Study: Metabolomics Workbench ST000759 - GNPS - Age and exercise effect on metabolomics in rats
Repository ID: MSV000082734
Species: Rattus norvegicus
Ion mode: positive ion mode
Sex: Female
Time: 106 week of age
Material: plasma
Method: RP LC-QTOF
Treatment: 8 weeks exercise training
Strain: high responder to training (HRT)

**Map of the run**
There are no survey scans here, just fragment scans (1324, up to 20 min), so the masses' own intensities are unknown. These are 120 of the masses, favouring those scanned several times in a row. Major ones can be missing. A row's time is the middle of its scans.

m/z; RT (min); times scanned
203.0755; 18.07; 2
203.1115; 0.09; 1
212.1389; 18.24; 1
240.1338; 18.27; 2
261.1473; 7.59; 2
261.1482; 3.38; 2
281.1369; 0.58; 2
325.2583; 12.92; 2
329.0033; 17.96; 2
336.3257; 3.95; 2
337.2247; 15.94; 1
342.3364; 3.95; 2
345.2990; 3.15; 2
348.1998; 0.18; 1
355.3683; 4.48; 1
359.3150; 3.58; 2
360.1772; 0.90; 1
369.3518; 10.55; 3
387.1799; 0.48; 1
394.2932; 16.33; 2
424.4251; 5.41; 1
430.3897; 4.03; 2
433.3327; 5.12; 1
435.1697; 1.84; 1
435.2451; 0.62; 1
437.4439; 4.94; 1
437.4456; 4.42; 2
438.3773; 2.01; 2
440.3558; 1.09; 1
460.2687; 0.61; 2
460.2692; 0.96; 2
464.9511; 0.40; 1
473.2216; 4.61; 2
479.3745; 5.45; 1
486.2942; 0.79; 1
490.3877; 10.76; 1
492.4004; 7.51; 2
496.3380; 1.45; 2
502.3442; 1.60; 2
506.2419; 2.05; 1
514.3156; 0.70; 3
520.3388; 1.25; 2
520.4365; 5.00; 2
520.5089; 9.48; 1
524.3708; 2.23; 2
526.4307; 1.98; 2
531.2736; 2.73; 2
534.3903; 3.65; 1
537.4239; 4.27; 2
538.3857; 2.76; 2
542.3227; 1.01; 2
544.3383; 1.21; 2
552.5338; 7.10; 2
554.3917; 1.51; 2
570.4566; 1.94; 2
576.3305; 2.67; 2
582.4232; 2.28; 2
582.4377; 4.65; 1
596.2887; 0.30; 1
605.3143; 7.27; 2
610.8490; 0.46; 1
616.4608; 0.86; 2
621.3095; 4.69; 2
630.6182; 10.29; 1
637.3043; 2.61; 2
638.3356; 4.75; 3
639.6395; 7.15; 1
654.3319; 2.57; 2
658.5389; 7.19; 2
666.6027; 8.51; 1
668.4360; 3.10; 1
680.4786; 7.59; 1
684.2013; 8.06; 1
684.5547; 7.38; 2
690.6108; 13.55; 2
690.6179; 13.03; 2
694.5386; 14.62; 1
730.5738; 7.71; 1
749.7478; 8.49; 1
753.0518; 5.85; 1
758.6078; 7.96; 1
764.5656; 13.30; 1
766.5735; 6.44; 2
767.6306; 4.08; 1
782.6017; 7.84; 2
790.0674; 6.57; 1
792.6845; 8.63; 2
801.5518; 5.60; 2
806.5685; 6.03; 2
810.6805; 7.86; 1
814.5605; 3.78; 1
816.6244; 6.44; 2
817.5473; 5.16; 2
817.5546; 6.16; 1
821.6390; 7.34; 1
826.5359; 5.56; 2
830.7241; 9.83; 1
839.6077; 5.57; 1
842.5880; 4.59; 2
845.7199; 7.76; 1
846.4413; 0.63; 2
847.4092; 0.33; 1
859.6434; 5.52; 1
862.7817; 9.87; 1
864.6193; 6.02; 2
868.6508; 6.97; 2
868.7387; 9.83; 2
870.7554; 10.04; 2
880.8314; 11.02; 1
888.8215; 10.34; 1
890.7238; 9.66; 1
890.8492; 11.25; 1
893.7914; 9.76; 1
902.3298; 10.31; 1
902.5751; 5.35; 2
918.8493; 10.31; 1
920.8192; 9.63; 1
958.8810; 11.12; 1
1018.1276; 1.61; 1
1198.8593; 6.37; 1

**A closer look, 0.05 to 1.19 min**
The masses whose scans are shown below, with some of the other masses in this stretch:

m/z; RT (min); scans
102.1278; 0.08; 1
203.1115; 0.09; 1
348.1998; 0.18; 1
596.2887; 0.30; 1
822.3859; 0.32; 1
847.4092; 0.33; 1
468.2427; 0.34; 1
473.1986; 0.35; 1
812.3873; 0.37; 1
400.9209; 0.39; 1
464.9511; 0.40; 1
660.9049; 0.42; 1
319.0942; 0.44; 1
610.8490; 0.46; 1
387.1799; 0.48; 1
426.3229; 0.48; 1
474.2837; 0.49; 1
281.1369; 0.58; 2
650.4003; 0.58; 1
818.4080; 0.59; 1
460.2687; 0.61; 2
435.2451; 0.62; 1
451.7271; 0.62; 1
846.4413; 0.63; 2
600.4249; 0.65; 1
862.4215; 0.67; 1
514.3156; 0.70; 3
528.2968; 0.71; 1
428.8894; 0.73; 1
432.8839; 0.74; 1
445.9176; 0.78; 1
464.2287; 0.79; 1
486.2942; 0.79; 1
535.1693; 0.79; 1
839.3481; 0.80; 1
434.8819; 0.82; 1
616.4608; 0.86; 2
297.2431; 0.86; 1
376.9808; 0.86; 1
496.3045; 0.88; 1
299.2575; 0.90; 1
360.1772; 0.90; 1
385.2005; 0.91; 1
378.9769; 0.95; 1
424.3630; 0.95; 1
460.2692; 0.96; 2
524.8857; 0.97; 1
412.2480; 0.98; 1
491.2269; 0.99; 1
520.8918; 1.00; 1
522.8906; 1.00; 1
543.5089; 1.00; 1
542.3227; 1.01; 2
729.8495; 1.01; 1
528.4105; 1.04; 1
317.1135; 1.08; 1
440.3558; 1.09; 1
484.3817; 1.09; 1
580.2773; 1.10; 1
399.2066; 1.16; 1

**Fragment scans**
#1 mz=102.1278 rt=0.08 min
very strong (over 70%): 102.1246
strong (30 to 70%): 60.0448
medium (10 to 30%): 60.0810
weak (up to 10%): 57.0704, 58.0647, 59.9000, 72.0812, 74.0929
Precursor loses C3H6 to 60.0810. Low-mass fragments fit 60.0810 C3H10N+.

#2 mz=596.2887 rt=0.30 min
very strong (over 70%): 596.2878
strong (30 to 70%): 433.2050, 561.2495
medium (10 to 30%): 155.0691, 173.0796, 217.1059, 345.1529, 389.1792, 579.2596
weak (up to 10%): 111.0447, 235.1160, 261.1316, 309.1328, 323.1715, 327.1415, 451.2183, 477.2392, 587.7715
Best ion formula, uncertain: C26H46NO14+. (p = 0.54).
Possible structures for C26H42O14 [M+NH4]+ (probability): O=C(O)CCCCC(=O)OCCOCCOC(=O)CCCCC(=O)OCCOCCOC(=O)CCCCC(=O)O (in silico), p=0.22; not listed, p=0.78
Peak formulas, by exact mass: 596.2878 C26H46NO14+ (precursor); 451.2183 C20H35O11+; 433.2050 C20H33O10+; 389.1792 C18H29O9+; 345.1529 C16H25O8+; 323.1715 C14H27O8+; 261.1316 C12H21O6+; 235.1160 C10H19O6+; 217.1059 C10H17O5+

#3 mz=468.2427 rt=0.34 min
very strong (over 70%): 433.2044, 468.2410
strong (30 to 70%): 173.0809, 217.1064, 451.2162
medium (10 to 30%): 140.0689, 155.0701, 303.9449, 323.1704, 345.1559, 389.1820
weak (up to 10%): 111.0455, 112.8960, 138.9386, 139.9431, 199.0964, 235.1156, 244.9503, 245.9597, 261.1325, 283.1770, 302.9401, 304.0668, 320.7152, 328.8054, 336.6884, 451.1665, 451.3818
Likely formula C20H34O11 ([M+NH4]+, ion C20H38NO11+). (p = 0.90). Likely class: Carboxylic acids and derivatives.
Possible structures for C20H34O11 [M+NH4]+ (probability): O=C(O)CCCCC(=O)OCCOCCOC(=O)CCCCC(=O)OCCOCCO (in silico), p=0.11; not listed, p=0.89
Peak formulas, by exact mass: 468.2410 C20H38NO11+ (precursor); 451.2162 C20H35O11+; 433.2044 C20H33O10+; 389.1820 C18H29O9+; 323.1704 C14H27O8+; 261.1325 C12H21O6+; 217.1064 C10H17O5+; 199.0964 C10H15O4+; 173.0809 C8H13O4+; 155.0701 C8H11O3+

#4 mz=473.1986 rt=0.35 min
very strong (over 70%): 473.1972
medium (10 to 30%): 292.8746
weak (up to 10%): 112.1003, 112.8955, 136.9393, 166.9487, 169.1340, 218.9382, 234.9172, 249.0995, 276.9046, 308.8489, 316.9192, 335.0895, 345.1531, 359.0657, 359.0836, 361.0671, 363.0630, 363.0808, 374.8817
Comes out with scan 3, and the two masses fit one molecule, C20H34O11, as [M+NH4]+ there and [M+Na]+ here. So this ion is probably C20H34NaO11+.

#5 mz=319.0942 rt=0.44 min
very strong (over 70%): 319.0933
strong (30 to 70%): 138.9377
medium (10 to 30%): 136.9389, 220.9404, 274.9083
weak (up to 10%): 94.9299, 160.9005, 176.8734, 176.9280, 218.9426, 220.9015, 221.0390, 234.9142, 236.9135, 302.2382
Composition C15H20KO5+; not identified further. Another ion of the same compound would help confirm this.

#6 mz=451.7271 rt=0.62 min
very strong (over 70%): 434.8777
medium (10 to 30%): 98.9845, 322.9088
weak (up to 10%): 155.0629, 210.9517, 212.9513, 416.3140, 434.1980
Reads as inorganic or metal-containing ion. (p = 0.80)

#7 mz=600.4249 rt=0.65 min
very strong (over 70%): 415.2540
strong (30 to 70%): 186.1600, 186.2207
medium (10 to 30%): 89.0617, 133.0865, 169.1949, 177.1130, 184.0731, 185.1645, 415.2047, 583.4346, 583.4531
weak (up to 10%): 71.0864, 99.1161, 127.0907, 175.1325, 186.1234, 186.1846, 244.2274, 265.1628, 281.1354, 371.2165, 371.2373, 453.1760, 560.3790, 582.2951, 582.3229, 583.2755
Low-mass fragments fit 169.1949 C12H25+, 133.0865 C6H13O3+, 99.1161 C7H15+, 71.0864 C5H11+.

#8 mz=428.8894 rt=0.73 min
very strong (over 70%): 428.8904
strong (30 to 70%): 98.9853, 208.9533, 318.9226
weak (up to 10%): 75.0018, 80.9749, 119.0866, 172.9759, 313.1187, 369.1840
Composition C9H16Cl6O4P+; not identified further.

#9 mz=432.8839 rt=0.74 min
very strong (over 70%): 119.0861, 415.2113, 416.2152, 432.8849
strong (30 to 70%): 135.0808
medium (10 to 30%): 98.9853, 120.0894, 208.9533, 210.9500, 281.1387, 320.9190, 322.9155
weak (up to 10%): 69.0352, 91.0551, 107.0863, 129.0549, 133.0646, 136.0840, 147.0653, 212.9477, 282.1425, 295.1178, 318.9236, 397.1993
Low-mass fragments fit 135.0808 C9H11O+, 119.0861 C9H11+, 107.0863 C8H11+.

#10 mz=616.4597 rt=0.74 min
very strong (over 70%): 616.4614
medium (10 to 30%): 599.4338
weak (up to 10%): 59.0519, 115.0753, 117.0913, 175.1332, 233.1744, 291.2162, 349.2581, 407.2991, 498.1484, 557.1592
Tentatively PPG (10), CC(O)COC(C)COC(C)COC(C)COC(C)COC(C)COC(C)COC(C)COC(C)COC(C)CO (C30H62O11, [M+NH4]+). (p = 0.67). Likely class: Organooxygen compounds.
Possible structures for C30H62O11 [M+NH4]+ (probability): PPG (10), CC(O)COC(C)COC(C)COC(C)COC(C)COC(C)COC(C)COC(C)COC(C)COC(C)CO, p=0.67; CC(O)COC(C)COC(C)COC(C)COC(C)COCC(C)OCC(C)OCC(C)OCC(C)OCC(C)O, p=0.11; not listed, p=0.22
Peak formulas, by exact mass: 616.4614 C30H66NO11+ (precursor); 599.4338 C30H63O11+; 291.2162 C15H31O5+; 233.1744 C12H25O4+; 175.1332 C9H19O3+; 117.0913 C6H13O2+

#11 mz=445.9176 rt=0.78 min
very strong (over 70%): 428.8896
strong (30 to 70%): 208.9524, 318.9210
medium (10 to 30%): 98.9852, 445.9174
Likely Tris(1,3-dichloro-2-propyl) phosphate, O=P(OC(CCl)CCl)(OC(CCl)CCl)OC(CCl)CCl (C9H15Cl6O4P, [M+NH4]+). (p = 0.74). Likely class: Organic phosphoric acids and derivatives.
Possible structures for C9H15Cl6O4P [M+NH4]+ (probability): Tris(1,3-dichloro-2-propyl) phosphate, O=P(OC(CCl)CCl)(OC(CCl)CCl)OC(CCl)CCl, p=0.74; tris(2,3-dichloropropyl) phosphate, O=P(OCC(Cl)CCl)(OCC(Cl)CCl)OCC(Cl)CCl, p=0.07; not listed, p=0.19
Peak formulas, by exact mass: 445.9174 C9H19Cl6NO4P+ (precursor); 428.8896 C9H16Cl6O4P+; 208.9524 C3H8Cl2O4P+

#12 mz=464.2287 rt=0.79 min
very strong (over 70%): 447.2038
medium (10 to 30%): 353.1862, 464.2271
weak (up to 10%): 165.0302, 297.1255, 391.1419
Precursor loses NH3 to 447.2038. Ranked ion formulas (unconfirmed): C25H35KN3O3+, score 0.72. The first would be C25H35N3O3 as [M+K]+. Under C25H35KN3O3+: fragment formulas: 447.2038 C25H32KN2O3+, 391.1419 C21H24KN2O3+.

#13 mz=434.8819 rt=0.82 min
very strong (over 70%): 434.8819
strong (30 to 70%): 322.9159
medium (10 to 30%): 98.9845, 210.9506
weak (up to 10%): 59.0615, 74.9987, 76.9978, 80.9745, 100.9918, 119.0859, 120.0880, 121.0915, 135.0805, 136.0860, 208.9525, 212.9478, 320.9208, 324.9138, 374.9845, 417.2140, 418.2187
Reads as inorganic or metal-containing ion. (p = 0.80)

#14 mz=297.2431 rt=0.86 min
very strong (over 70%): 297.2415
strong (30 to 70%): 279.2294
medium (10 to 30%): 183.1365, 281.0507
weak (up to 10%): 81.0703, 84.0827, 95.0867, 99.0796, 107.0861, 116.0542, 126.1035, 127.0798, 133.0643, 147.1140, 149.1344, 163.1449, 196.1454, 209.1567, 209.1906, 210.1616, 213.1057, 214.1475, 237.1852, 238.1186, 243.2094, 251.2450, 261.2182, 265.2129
Composition C18H33O3+; not identified further.

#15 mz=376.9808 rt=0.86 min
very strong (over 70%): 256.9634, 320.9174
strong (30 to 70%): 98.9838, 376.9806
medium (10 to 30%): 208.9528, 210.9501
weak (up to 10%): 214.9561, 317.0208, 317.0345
Reads as inorganic or metal-containing ion. (p = 0.80)

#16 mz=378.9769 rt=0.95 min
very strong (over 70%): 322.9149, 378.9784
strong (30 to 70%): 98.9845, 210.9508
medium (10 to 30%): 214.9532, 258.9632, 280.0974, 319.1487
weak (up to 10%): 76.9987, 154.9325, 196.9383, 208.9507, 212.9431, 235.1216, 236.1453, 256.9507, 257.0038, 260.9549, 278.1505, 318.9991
Reads as inorganic or metal-containing ion. (p = 0.80)

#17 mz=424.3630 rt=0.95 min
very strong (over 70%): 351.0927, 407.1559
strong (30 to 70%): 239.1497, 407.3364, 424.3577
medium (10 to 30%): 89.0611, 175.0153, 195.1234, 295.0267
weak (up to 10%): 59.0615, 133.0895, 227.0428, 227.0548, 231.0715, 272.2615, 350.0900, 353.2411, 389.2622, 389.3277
Best ion formula, uncertain: C22H50NO6+.

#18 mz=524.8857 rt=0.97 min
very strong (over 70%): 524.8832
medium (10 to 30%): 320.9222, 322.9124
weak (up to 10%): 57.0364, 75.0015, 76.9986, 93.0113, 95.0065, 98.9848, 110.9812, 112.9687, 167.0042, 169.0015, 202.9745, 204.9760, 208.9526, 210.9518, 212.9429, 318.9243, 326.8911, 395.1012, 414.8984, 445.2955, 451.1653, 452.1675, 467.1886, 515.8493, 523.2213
Reads as inorganic or metal-containing ion. (p = 0.80)

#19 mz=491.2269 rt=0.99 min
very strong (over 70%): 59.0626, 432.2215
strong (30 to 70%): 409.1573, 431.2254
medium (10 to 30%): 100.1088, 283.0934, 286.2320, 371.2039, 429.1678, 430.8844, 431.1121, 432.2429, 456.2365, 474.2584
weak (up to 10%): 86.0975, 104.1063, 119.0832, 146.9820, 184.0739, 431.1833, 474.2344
Low-mass fragments fit 104.1063 C5H14NO+, 86.0975 C5H12N+.

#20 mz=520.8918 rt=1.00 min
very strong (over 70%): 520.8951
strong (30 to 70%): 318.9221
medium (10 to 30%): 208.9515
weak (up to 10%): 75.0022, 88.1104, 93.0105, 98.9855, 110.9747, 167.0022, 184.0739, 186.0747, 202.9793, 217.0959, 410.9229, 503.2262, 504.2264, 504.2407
Reads as inorganic or metal-containing ion. (p = 0.80)

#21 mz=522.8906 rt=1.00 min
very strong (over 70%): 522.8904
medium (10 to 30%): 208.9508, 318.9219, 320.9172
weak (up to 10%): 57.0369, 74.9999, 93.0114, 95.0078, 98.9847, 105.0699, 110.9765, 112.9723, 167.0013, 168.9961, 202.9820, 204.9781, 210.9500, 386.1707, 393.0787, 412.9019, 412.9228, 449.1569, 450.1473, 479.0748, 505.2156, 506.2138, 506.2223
Reads as inorganic or metal-containing ion. (p = 0.80)

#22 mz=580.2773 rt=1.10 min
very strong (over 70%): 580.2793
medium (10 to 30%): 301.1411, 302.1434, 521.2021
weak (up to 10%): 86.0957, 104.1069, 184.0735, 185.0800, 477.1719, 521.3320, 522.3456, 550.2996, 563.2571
Precursor loses C3H9N to 521.2021. Low-mass fragments fit 104.1069 C5H14NO+.

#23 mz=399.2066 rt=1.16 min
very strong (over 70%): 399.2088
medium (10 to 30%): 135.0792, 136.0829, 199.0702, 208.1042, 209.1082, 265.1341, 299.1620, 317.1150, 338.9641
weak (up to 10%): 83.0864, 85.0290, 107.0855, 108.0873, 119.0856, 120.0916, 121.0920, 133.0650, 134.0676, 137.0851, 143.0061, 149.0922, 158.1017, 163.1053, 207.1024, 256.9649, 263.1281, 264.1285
Low-mass fragments fit 119.0856 C9H11+, 107.0855 C8H11+, 85.0290 C4H5O2+, 83.0864 C6H11+.

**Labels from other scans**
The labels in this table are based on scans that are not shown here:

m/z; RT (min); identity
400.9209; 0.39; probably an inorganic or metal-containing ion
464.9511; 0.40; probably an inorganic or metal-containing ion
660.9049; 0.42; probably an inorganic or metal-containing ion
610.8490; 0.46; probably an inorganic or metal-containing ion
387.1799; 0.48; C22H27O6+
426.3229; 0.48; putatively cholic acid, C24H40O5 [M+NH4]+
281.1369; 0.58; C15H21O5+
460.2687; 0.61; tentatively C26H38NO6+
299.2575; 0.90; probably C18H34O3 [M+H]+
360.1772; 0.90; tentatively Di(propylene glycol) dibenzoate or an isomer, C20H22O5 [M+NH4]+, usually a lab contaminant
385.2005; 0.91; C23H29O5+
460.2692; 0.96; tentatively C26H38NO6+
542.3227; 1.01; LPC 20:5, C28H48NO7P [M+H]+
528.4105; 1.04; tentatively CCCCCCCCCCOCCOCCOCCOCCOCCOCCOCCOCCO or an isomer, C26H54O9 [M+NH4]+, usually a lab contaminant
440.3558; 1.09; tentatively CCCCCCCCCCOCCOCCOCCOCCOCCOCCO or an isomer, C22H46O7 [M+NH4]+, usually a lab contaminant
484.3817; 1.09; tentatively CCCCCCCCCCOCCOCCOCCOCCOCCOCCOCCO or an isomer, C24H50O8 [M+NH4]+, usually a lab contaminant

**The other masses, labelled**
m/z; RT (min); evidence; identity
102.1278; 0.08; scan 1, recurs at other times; unknown (perhaps background, or a peak's tail)
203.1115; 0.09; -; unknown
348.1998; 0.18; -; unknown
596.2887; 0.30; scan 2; tentatively C26H46NO14+
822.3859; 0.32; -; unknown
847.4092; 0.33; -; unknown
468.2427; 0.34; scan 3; probably C20H34O11 [M+NH4]+
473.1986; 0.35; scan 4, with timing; probably [M+Na]+ of the molecule that gives 468.2427 (C20H34O11)
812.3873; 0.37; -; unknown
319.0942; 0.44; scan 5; probably C15H20KO5+
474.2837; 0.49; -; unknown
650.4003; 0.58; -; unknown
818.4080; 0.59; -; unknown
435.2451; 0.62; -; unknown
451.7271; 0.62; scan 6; probably an inorganic or metal-containing ion
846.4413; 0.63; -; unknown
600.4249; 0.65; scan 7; unknown
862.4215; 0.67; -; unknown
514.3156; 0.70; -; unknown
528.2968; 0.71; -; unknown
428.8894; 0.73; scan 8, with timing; probably [M+H]+ of the molecule that gives 445.9176 (likely Tris(1,3-dichloro-2-propyl) phosphate), usually a lab contaminant
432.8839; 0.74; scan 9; unknown
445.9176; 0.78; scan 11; likely Tris(1,3-dichloro-2-propyl) phosphate, C9H15Cl6O4P [M+NH4]+, usually a lab contaminant
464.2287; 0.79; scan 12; unknown
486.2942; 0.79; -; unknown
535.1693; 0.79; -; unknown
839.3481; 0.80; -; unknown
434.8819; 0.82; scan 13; probably an inorganic or metal-containing ion
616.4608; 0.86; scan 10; tentatively PPG (10), C30H62O11 [M+NH4]+, usually a lab contaminant
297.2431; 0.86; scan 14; probably C18H33O3+
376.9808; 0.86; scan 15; probably an inorganic or metal-containing ion
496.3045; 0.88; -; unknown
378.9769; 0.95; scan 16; probably an inorganic or metal-containing ion
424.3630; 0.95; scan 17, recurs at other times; tentatively C22H50NO6+ (perhaps background, or a peak's tail)
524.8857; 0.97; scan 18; probably an inorganic or metal-containing ion
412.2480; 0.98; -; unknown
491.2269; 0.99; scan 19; unknown
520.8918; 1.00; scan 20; probably an inorganic or metal-containing ion
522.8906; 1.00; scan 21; probably an inorganic or metal-containing ion
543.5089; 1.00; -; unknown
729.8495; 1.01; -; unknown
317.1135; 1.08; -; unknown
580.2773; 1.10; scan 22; unknown
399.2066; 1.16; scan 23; unknown

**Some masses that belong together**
- At 0.34 min, 2 masses probably come from one molecule, C20H34O11: 468.2427 [M+NH4]+ and 473.1986 [M+Na]+.
- At 0.78 min, 2 masses probably come from one molecule, likely Tris(1,3-dichloro-2-propyl) phosphate (C9H15Cl6O4P), usually a lab contaminant: 445.9176 [M+NH4]+ and 428.8894 [M+H]+.